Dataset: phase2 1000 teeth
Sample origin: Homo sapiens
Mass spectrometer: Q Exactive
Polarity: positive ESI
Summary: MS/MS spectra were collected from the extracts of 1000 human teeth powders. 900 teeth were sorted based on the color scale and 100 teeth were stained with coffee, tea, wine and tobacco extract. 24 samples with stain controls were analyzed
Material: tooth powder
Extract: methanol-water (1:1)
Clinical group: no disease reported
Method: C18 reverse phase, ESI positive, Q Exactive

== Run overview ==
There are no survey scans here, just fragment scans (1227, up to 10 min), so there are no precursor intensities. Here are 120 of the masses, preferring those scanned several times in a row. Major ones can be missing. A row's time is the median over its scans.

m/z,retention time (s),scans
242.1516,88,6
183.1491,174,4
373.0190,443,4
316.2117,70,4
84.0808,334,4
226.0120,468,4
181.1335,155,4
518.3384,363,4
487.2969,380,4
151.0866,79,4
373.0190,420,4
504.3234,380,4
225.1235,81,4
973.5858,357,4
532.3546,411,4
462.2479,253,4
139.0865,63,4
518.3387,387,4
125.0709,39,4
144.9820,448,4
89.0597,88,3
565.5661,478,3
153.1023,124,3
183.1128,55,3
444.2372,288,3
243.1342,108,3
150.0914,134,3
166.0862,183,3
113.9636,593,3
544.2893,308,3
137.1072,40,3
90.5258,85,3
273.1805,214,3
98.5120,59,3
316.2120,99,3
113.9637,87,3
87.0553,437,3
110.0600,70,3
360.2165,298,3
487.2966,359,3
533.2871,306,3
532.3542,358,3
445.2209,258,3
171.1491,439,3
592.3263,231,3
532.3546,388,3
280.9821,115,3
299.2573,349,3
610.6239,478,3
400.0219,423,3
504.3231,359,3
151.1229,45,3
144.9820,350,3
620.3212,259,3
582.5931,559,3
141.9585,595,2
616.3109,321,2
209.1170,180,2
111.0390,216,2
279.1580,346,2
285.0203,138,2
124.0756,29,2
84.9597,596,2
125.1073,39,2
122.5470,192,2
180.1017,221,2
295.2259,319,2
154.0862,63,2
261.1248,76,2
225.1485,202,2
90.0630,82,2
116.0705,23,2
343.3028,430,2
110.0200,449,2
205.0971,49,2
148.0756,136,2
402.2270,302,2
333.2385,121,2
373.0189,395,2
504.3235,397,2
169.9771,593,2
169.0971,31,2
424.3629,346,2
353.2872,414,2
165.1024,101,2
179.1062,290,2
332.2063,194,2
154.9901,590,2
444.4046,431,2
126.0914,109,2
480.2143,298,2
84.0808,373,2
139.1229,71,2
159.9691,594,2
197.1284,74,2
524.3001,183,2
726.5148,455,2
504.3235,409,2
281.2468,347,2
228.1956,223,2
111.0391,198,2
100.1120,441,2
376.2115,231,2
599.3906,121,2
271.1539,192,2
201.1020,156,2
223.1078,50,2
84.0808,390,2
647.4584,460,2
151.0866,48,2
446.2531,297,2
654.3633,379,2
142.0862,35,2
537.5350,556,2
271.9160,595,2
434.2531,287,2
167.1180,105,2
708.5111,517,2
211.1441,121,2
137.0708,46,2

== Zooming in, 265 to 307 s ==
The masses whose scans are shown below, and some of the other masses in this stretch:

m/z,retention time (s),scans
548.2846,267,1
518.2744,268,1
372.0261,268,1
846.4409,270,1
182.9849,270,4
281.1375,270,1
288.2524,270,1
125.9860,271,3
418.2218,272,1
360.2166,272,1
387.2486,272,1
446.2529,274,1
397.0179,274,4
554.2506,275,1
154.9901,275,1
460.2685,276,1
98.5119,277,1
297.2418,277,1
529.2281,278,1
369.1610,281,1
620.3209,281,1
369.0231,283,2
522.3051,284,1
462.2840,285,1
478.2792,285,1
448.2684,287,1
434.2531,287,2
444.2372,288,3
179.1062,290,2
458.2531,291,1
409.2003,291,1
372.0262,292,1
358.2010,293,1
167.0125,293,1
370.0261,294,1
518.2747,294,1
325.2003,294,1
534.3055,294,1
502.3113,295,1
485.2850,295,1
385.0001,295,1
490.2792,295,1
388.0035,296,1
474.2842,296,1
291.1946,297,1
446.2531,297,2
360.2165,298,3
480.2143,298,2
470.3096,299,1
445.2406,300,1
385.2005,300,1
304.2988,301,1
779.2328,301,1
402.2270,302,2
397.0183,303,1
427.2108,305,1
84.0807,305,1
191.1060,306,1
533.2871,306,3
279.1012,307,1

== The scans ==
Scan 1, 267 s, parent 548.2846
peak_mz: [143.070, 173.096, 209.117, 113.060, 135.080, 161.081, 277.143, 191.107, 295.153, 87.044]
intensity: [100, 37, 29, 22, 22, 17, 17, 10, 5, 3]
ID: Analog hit: {(Propane-2,2-diyl)bis[(4,1-phenylene)oxy]-2-hydroxypropane-3,1-diyl} bis(2-methylprop-2-enoate) | C=C(C)C(=O)OCC(O)COc1ccc(C(C)(C)c2ccc(OCC(O)COC(=O)C(=C)C)cc2)cc1 | [M+NH4]+ | delta +18.0106 | +H2O. (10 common, 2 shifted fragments) Ion formula C29H42NO9+. Treat the relationship as a lead only.
Assigned peaks: m/z 87.044 C4H7O2+; m/z 135.080 C9H11O+; m/z 143.070 C7H11O3+; m/z 161.081 C7H13O4+; m/z 173.096 C12H13O+; m/z 191.107 C12H15O2+; m/z 209.117 C12H17O3+; m/z 277.143 C16H21O4+; m/z 295.153 C16H23O5+

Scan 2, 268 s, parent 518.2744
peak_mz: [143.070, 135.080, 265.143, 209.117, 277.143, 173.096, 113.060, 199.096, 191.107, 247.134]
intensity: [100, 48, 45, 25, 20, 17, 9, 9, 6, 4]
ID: Ion C28H40NO8+, likely [M+NH4]+ of C28H36O8; structure open. Confidence 0.98. Likely class: Benzene and substituted derivatives.
Candidates for C28H36O8 [M+NH4]+, with the chance of each: 19% C=C(C)C(=O)OCC(O)COc1ccc(C(C)(C)c2ccc(OCC(O)COC(=O)CC)cc2)cc1 (in silico); 4% C=CC(O)OCC(O)COc1ccc(C(C)(C)c2ccc(OCC(O)COC3OC3C=C)cc2)cc1; 77% not listed
Assigned peaks: m/z 113.060 C6H9O2+; m/z 135.080 C9H11O+; m/z 143.070 C7H11O3+; m/z 173.096 C12H13O+; m/z 191.107 C12H15O2+; m/z 199.096 C10H15O4+; m/z 209.117 C12H17O3+; m/z 265.143 C15H21O4+; m/z 277.143 C16H21O4+

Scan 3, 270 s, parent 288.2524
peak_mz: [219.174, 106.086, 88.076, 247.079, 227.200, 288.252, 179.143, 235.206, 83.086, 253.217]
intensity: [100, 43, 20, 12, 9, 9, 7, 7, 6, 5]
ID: Best ion formula, uncertain: C16H34NO3+. Much of the strong signal is not assigned to this ion.

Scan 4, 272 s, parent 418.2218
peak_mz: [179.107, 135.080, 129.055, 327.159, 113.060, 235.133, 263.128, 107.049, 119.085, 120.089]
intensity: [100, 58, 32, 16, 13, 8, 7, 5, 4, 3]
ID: The ion is C23H32NO6+. Confidence 1.00. Likely class: Benzene and substituted derivatives.
Assigned peaks: m/z 107.049 C7H7O+; m/z 113.060 C6H9O2+; m/z 129.055 C6H9O3+; m/z 135.080 C9H11O+; m/z 179.107 C11H15O2+; m/z 235.133 C14H19O3+; m/z 263.128 C15H19O4+; m/z 327.159 C20H23O4+ loss of C3H9NO2

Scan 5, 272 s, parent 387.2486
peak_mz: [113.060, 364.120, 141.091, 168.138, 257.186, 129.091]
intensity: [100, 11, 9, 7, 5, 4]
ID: Ion C19H35N2O6+, likely [M+H]+ of C19H34N2O6; structure open. Confidence 0.92. Likely class: Carboxylic acids and derivatives.
Assigned peaks: m/z 113.060 C6H9O2+; m/z 141.091 C8H13O2+; m/z 168.138 C10H18NO+; m/z 257.186 C13H25N2O3+

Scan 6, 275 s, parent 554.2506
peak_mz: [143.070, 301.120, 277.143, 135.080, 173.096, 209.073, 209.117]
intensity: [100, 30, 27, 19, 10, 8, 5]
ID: Ion C28H41ClNO8+, likely [M+NH4]+ of C28H37ClO8; structure open. Confidence 0.96. Likely class: Benzene and substituted derivatives.
Assigned peaks: m/z 135.080 C9H11O+; m/z 143.070 C7H11O3+; m/z 173.096 C12H13O+; m/z 209.073 C12H14ClO+; m/z 209.117 C12H17O3+; m/z 277.143 C16H21O4+; m/z 301.120 C15H22ClO4+

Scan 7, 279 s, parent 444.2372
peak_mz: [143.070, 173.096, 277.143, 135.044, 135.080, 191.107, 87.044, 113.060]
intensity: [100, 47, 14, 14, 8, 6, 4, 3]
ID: [M+NH4]+ of C25H30O6, probably C=C(C)C(=O)OCC(O)COc1ccc(C(C)(C)c2ccc(OCC3CO3)cc2)cc1. Confidence 0.71. Likely class: Benzene and substituted derivatives.
Candidates for C25H30O6 [M+NH4]+, with the chance of each: 71% C=C(C)C(=O)OCC(O)COc1ccc(C(C)(C)c2ccc(OCC3CO3)cc2)cc1; 29% not listed
Assigned peaks: m/z 87.044 C4H7O2+ (piece *OC(=O)C(=C)C); m/z 135.044 C8H7O2+; m/z 135.080 C9H11O+; m/z 143.070 C7H11O3+ (piece *CC(O)COC(=O)C(=C)C); m/z 173.096 C12H13O+; m/z 191.107 C12H15O2+ (piece *C(C)(C)c1ccc(OCC2CO2)cc1); m/z 277.143 C16H21O4+ (piece *C(C)(C)c1ccc(OCC(O)COC(=O)C(=C)C)cc1)

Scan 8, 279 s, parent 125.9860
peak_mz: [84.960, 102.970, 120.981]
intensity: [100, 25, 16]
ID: Likely calcium adduct ion: CaC3H4NO2+. Confidence 0.65.

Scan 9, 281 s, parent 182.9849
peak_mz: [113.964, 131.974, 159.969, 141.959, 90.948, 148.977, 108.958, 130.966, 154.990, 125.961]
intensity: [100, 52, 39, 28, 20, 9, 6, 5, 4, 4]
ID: Reads as inorganic or metal-containing ion. Confidence 0.80.

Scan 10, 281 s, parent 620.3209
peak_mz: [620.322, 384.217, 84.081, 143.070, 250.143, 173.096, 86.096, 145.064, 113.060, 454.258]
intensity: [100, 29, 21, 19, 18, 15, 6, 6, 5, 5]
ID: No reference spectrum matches. Tentative formulas, best first: C36H46NO8+, score 0.46. Fragments with one fitting formula: 143.070 C7H11O3+, 113.060 C6H9O2+, 86.096 C5H12N+, 84.081 C5H10N+. Possible markers: 86.096 (leucine or isoleucine immonium), 84.081 (lysine or pipecolate immonium).

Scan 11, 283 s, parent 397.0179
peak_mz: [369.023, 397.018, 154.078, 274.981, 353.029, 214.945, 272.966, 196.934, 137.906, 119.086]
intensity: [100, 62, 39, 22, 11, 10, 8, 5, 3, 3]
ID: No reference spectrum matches. Tentative formulas, best first: C19H14BrN2O3+, score 0.32. Losses from the precursor: CO to 369.023, CO2 to 353.029.

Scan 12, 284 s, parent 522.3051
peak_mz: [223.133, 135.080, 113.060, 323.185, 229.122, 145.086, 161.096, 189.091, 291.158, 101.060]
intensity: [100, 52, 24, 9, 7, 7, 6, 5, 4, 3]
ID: Ion C28H44NO8+, likely [M+NH4]+ of C28H40O8; structure open. Confidence 0.98.
Assigned peaks: m/z 113.060 C6H9O2+; m/z 135.080 C9H11O+; m/z 145.086 C7H13O3+; m/z 161.096 C11H13O+; m/z 189.091 C12H13O2+; m/z 223.133 C13H19O3+; m/z 229.122 C15H17O2+; m/z 291.158 C17H23O4+; m/z 323.185 C18H27O5+

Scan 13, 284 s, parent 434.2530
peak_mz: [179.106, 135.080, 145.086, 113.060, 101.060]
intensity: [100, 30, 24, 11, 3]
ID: The ion is C24H36NO6+. Confidence 1.00. Likely class: Benzene and substituted derivatives.
Assigned peaks: m/z 113.060 C6H9O2+; m/z 135.080 C9H11O+; m/z 145.086 C7H13O3+; m/z 179.106 C11H15O2+

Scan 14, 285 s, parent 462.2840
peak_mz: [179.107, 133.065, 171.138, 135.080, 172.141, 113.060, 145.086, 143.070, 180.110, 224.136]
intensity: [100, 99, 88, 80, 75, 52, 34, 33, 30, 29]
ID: Best ion formula, uncertain: C26H40NO6+. Confidence 0.63.
Assigned peaks: m/z 113.060 C6H9O2+; m/z 133.065 C9H9O+; m/z 135.080 C9H11O+; m/z 143.070 C7H11O3+; m/z 145.086 C7H13O3+; m/z 171.138 C10H19O2+; m/z 179.107 C11H15O2+

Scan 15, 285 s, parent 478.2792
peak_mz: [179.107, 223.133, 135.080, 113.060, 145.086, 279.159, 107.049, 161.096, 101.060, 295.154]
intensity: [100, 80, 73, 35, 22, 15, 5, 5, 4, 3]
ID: Ion C26H40NO7+, likely [M+NH4]+ of C26H36O7; structure open. Confidence 0.98.
Assigned peaks: m/z 101.060 C5H9O2+; m/z 107.049 C7H7O+; m/z 113.060 C6H9O2+; m/z 135.080 C9H11O+; m/z 145.086 C7H13O3+; m/z 161.096 C11H13O+; m/z 179.107 C11H15O2+; m/z 223.133 C13H19O3+; m/z 279.159 C16H23O4+

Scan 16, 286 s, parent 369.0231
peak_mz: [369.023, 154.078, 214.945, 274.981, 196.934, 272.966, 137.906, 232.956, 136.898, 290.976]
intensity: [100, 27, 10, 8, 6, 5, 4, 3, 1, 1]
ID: Reads as inorganic or metal-containing ion. Confidence 0.80.

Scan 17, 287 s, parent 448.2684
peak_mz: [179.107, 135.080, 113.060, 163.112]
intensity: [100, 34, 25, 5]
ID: Best ion formula, uncertain: C25H38NO6+. Confidence 0.68.
Assigned peaks: m/z 113.060 C6H9O2+; m/z 135.080 C9H11O+; m/z 163.112 C11H15O+; m/z 179.107 C11H15O2+

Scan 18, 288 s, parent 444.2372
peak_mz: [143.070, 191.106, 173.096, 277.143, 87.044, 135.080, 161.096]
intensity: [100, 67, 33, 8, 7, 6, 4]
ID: [M+NH4]+ of C25H30O6, probably C=C(C)C(=O)OCC(O)COc1ccc(C(C)(C)c2ccc(OCC3CO3)cc2)cc1. Confidence 0.73. Likely class: Benzene and substituted derivatives.
Candidates for C25H30O6 [M+NH4]+, with the chance of each: 73% C=C(C)C(=O)OCC(O)COc1ccc(C(C)(C)c2ccc(OCC3CO3)cc2)cc1; 27% not listed
Assigned peaks: m/z 87.044 C4H7O2+ (piece *OC(=O)C(=C)C); m/z 135.080 C9H11O+; m/z 143.070 C7H11O3+ (piece *CC(O)COC(=O)C(=C)C); m/z 173.096 C12H13O+; m/z 191.106 C12H15O2+ (piece *C(C)(C)c1ccc(OCC2CO2)cc1); m/z 277.143 C16H21O4+ (piece *C(C)(C)c1ccc(OCC(O)COC(=O)C(=C)C)cc1)

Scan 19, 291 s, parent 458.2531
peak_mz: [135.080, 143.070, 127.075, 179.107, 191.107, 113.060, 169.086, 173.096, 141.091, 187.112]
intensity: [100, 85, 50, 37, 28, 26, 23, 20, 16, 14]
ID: Ion C26H36NO6+, likely [M+NH4]+ of C26H32O6; structure open. Confidence 0.95. Likely class: Benzene and substituted derivatives.
Assigned peaks: m/z 113.060 C6H9O2+; m/z 127.075 C7H11O2+; m/z 135.080 C9H11O+; m/z 141.091 C8H13O2+; m/z 143.070 C7H11O3+; m/z 169.086 C9H13O3+; m/z 173.096 C12H13O+; m/z 179.107 C11H15O2+; m/z 187.112 C13H15O+; m/z 191.107 C12H15O2+

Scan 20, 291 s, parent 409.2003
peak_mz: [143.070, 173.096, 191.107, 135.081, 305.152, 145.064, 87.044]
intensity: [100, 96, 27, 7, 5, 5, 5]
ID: This mass peaks at the same time as that of scan 7, and together they fit one molecule, C25H30O6, as [M+NH4]+ there and [M+H-H2O]+ here. That would make the ion C25H29O5+.
Candidates for C25H30O6 [M+H-H2O]+, with the chance of each: 10% C=C(C)C(=O)OCC(O)COc1ccc(C(C)(C)c2ccc(OCC3CO3)cc2)cc1; 90% not listed
Assigned peaks: m/z 87.044 C4H7O2+; m/z 135.081 C9H11O+; m/z 143.070 C7H11O3+; m/z 145.064 C10H9O+; m/z 173.096 C12H13O+; m/z 191.107 C12H15O2+; m/z 305.152 C21H21O2+

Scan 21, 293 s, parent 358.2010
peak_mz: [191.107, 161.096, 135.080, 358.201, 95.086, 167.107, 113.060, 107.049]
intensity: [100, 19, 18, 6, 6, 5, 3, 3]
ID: Neutral formula C21H24O4 ([M+NH4]+); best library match Bisphenol A diglycidyl ether, SMILES c1cc(OCC2CO2)ccc1C(C)(C)c1ccc(OCC2CO2)cc1. Compound class: Benzene and substituted derivatives.
Assigned peaks: m/z 135.080 C9H11O+; m/z 161.096 C11H13O+; m/z 191.107 C12H15O2+ (piece *C(C)(C)c1ccc(OCC2CO2)cc1); m/z 358.201 C21H28NO4+ (precursor)

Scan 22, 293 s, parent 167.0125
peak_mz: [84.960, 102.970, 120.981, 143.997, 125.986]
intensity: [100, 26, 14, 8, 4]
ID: Reads as inorganic or metal-containing ion. Confidence 0.80.

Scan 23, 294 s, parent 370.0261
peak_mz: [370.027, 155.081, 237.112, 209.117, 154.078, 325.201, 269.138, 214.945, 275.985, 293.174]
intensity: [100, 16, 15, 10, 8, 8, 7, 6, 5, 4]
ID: Reads as inorganic or metal-containing ion. Confidence 0.80.

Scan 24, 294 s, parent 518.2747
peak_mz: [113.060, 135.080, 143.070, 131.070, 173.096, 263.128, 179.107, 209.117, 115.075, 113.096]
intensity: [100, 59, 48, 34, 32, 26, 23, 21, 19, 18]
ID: Best ion formula, uncertain: C28H40NO8+. Confidence 0.51.
Assigned peaks: m/z 113.060 C6H9O2+; m/z 113.096 C7H13O+; m/z 115.075 C6H11O2+; m/z 131.070 C6H11O3+; m/z 135.080 C9H11O+; m/z 143.070 C7H11O3+; m/z 173.096 C12H13O+; m/z 179.107 C11H15O2+; m/z 209.117 C12H17O3+; m/z 263.128 C15H19O4+

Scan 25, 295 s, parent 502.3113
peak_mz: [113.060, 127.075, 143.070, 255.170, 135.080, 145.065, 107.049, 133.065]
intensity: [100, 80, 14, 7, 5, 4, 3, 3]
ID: Tentatively C=C(C)C(=O)OCCOC(=O)NCC(C)CC(C)(C)CCNC(=O)OCCOC(=O)C1CC1C or a related isomer (C24H40N2O8, [M+NH4]+). Confidence 0.50.
Assigned peaks: m/z 113.060 C6H9O2+; m/z 127.075 C7H11O2+; m/z 135.080 C9H11O+; m/z 143.070 C7H11O3+; m/z 255.170 C13H23N2O3+

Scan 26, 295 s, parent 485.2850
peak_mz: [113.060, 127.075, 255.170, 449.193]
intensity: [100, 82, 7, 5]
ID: Elutes with scan 25, and the two masses fit one molecule, C24H40N2O8, as [M+NH4]+ there and [M+H]+ here. Tentatively C=C(C)C(=O)OCCOC(=O)NCC(C)CC(C)(C)CCNC(=O)OCCOC(=O)C1CC1C or a related isomer (C24H40N2O8, [M+H]+). Confidence 0.51. Likely class: Carboxylic acids and derivatives.
Assigned peaks: m/z 113.060 C6H9O2+; m/z 127.075 C7H11O2+; m/z 255.170 C13H23N2O3+

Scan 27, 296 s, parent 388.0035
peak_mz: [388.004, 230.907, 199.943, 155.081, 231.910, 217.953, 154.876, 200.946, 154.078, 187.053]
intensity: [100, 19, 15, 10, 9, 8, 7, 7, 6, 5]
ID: Reads as inorganic or metal-containing ion. Confidence 0.80.

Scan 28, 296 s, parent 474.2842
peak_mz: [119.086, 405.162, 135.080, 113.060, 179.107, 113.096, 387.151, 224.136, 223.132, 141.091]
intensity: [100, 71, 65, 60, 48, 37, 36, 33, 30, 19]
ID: Ion C27H40NO6+, likely [M+NH4]+ of C27H36O6; structure open. Confidence 0.94. Likely class: Benzene and substituted derivatives.
Assigned peaks: m/z 113.060 C6H9O2+; m/z 113.096 C7H13O+; m/z 119.086 C9H11+; m/z 135.080 C9H11O+; m/z 141.091 C8H13O2+; m/z 179.107 C11H15O2+; m/z 223.132 C13H19O3+

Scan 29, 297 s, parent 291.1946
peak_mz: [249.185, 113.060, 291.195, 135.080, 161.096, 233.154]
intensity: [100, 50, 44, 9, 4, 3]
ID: Best ion formula, uncertain: C18H27O3+. Confidence 0.77.
Assigned peaks: m/z 113.060 C6H9O2+; m/z 135.080 C9H11O+; m/z 161.096 C11H13O+; m/z 249.185 C16H25O2+ loss of C2H2O; m/z 291.195 C18H27O3+ (precursor)

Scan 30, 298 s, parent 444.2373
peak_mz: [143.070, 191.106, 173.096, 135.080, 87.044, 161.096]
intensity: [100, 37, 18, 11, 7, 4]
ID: [M+NH4]+ of C25H30O6, probably C=C(C)C(=O)OCC(O)COc1ccc(C(C)(C)c2ccc(OCC3CO3)cc2)cc1. Confidence 0.73. Likely class: Benzene and substituted derivatives.
Candidates for C25H30O6 [M+NH4]+, with the chance of each: 73% C=C(C)C(=O)OCC(O)COc1ccc(C(C)(C)c2ccc(OCC3CO3)cc2)cc1; 27% not listed
Assigned peaks: m/z 87.044 C4H7O2+ (piece *OC(=O)C(=C)C); m/z 135.080 C9H11O+; m/z 143.070 C7H11O3+ (piece *CC(O)COC(=O)C(=C)C); m/z 161.096 C11H13O+; m/z 173.096 C12H13O+; m/z 191.106 C12H15O2+ (piece *C(C)(C)c1ccc(OCC2CO2)cc1)

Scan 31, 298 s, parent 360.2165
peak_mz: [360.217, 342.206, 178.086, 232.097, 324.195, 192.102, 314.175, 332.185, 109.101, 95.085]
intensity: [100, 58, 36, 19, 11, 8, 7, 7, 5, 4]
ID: The ion is C21H30NO4+. Confidence 1.00. Likely class: Benzene and substituted derivatives.
Assigned peaks: m/z 95.085 C7H11+; m/z 109.101 C8H13+; m/z 178.086 C10H12NO2+; m/z 192.102 C11H14NO2+; m/z 232.097 C13H14NO3+; m/z 314.175 C19H24NO3+ loss of C2H6O; m/z 324.195 C21H26NO2+ loss of 2 H2O; m/z 332.185 C19H26NO4+ loss of C2H4; m/z 342.206 C21H28NO3+ loss of H2O; m/z 360.217 C21H30NO4+ (precursor)

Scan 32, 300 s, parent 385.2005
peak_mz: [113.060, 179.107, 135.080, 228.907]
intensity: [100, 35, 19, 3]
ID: The ion is C23H29O5+. Confidence 1.00. Likely class: Benzene and substituted derivatives.
Assigned peaks: m/z 113.060 C6H9O2+; m/z 135.080 C9H11O+; m/z 179.107 C11H15O2+

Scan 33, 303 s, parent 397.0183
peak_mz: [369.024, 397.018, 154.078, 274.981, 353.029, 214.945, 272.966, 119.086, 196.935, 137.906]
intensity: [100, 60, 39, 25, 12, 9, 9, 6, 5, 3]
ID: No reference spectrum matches. Tentative formulas, best first: C19H14BrN2O3+, score 0.15. Losses from the precursor: CO to 369.024, CO2 to 353.029. Fragments with one fitting formula: 119.086 C9H11+.

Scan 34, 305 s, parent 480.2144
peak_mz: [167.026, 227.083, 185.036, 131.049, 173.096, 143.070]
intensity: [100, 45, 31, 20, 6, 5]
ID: Ion C25H35ClNO6+, likely [M+NH4]+ of C25H31ClO6; structure open. Confidence 0.95. Likely class: Benzene and substituted derivatives.
Assigned peaks: m/z 131.049 C9H7O+; m/z 143.070 C7H11O3+; m/z 167.026 C9H8ClO+; m/z 173.096 C12H13O+; m/z 185.036 C9H10ClO2+; m/z 227.083 C12H16ClO2+

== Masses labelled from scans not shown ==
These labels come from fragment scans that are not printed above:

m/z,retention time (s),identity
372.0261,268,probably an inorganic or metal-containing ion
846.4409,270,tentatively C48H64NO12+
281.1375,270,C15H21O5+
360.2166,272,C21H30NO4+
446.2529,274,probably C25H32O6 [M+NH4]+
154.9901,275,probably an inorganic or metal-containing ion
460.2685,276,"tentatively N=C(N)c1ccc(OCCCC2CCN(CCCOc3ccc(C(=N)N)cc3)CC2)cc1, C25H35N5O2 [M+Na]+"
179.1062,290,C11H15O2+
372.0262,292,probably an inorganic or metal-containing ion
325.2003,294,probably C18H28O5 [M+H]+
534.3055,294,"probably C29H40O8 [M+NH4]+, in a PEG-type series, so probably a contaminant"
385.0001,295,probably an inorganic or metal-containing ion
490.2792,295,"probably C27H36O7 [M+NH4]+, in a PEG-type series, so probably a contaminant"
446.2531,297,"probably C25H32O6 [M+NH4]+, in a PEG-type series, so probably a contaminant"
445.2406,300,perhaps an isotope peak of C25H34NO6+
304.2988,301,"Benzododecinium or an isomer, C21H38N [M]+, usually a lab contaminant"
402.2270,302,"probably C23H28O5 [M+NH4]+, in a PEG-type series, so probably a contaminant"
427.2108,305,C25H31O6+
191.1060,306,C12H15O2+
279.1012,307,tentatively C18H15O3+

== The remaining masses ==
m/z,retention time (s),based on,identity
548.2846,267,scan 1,C29H42NO9+
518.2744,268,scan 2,probably C28H36O8 [M+NH4]+
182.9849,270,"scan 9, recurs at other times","probably an inorganic or metal-containing ion (perhaps background, or a peak's tail)"
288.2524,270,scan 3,tentatively C16H34NO3+ (the spectrum may be mixed)
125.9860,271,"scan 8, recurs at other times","probably a calcium adduct ion (perhaps background, or a peak's tail)"
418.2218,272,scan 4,C23H32NO6+
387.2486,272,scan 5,probably C19H34N2O6 [M+H]+
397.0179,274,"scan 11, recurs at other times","unlabelled (perhaps background, or a peak's tail)"
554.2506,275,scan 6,probably C28H37ClO8 [M+NH4]+
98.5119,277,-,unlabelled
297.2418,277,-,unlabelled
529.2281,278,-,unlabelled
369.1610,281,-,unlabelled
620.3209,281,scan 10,unlabelled
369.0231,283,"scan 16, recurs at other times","probably an inorganic or metal-containing ion (perhaps background, or a peak's tail)"
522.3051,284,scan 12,probably C28H40O8 [M+NH4]+
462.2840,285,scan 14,tentatively C26H40NO6+
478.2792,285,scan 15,probably C26H36O7 [M+NH4]+
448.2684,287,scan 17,tentatively C25H38NO6+
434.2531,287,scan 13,C24H36NO6+
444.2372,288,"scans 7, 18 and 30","likely C=C(C)C(=O)OCC(O)COc1ccc(C(C)(C)c2ccc(OCC3CO3)cc2)cc1, C25H30O6 [M+NH4]+"
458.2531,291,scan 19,probably C26H32O6 [M+NH4]+
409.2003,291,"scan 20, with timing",probably [M+H-H2O]+ of the molecule that gives 444.2372 (C25H30O6)
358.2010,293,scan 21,"putatively Bisphenol A diglycidyl ether, C21H24O4 [M+NH4]+, usually a lab contaminant"
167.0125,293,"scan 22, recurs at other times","probably an inorganic or metal-containing ion (perhaps background, or a peak's tail)"
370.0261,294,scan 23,probably an inorganic or metal-containing ion
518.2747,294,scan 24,tentatively C28H40NO8+
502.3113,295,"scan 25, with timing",probably [M+NH4]+ of the molecule that gives 485.2850 (C24H40N2O8)
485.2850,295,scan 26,"tentatively C=C(C)C(=O)OCCOC(=O)NCC(C)CC(C)(C)CCNC(=O)OCCOC(=O)C1CC1C or an isomer, C24H40N2O8 [M+H]+"
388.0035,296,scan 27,probably an inorganic or metal-containing ion
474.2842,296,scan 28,probably C27H36O6 [M+NH4]+
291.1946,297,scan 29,tentatively C18H27O3+
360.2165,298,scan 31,C21H30NO4+
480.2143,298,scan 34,probably C25H31ClO6 [M+NH4]+
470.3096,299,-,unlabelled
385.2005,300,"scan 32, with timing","probably [M+H]+ of the molecule that gives 402.2270 (C23H28O5), in a PEG-type series, so probably a contaminant"
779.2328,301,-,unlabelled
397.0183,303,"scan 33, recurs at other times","unlabelled (perhaps background, or a peak's tail)"
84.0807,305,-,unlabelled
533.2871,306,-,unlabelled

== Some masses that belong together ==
- At 288 s, 2 masses probably come from one molecule, likely C=C(C)C(=O)OCC(O)COc1ccc(C(C)(C)c2ccc(OCC3CO3)cc2)cc1 (C25H30O6): 444.2372 [M+NH4]+ and 409.2003 [M+H-H2O]+.
- At 295 s, 2 masses probably come from one molecule, tentatively C=C(C)C(=O)OCCOC(=O)NCC(C)CC(C)(C)CCNC(=O)OCCOC(=O)C1CC1C or an isomer (C24H40N2O8): 485.2850 [M+H]+ and 502.3113 [M+NH4]+.
- At 302 s, 2 masses probably come from one molecule, C23H28O5, in a PEG-type series, so probably a contaminant: 402.2270 [M+NH4]+ and 385.2005 [M+H]+.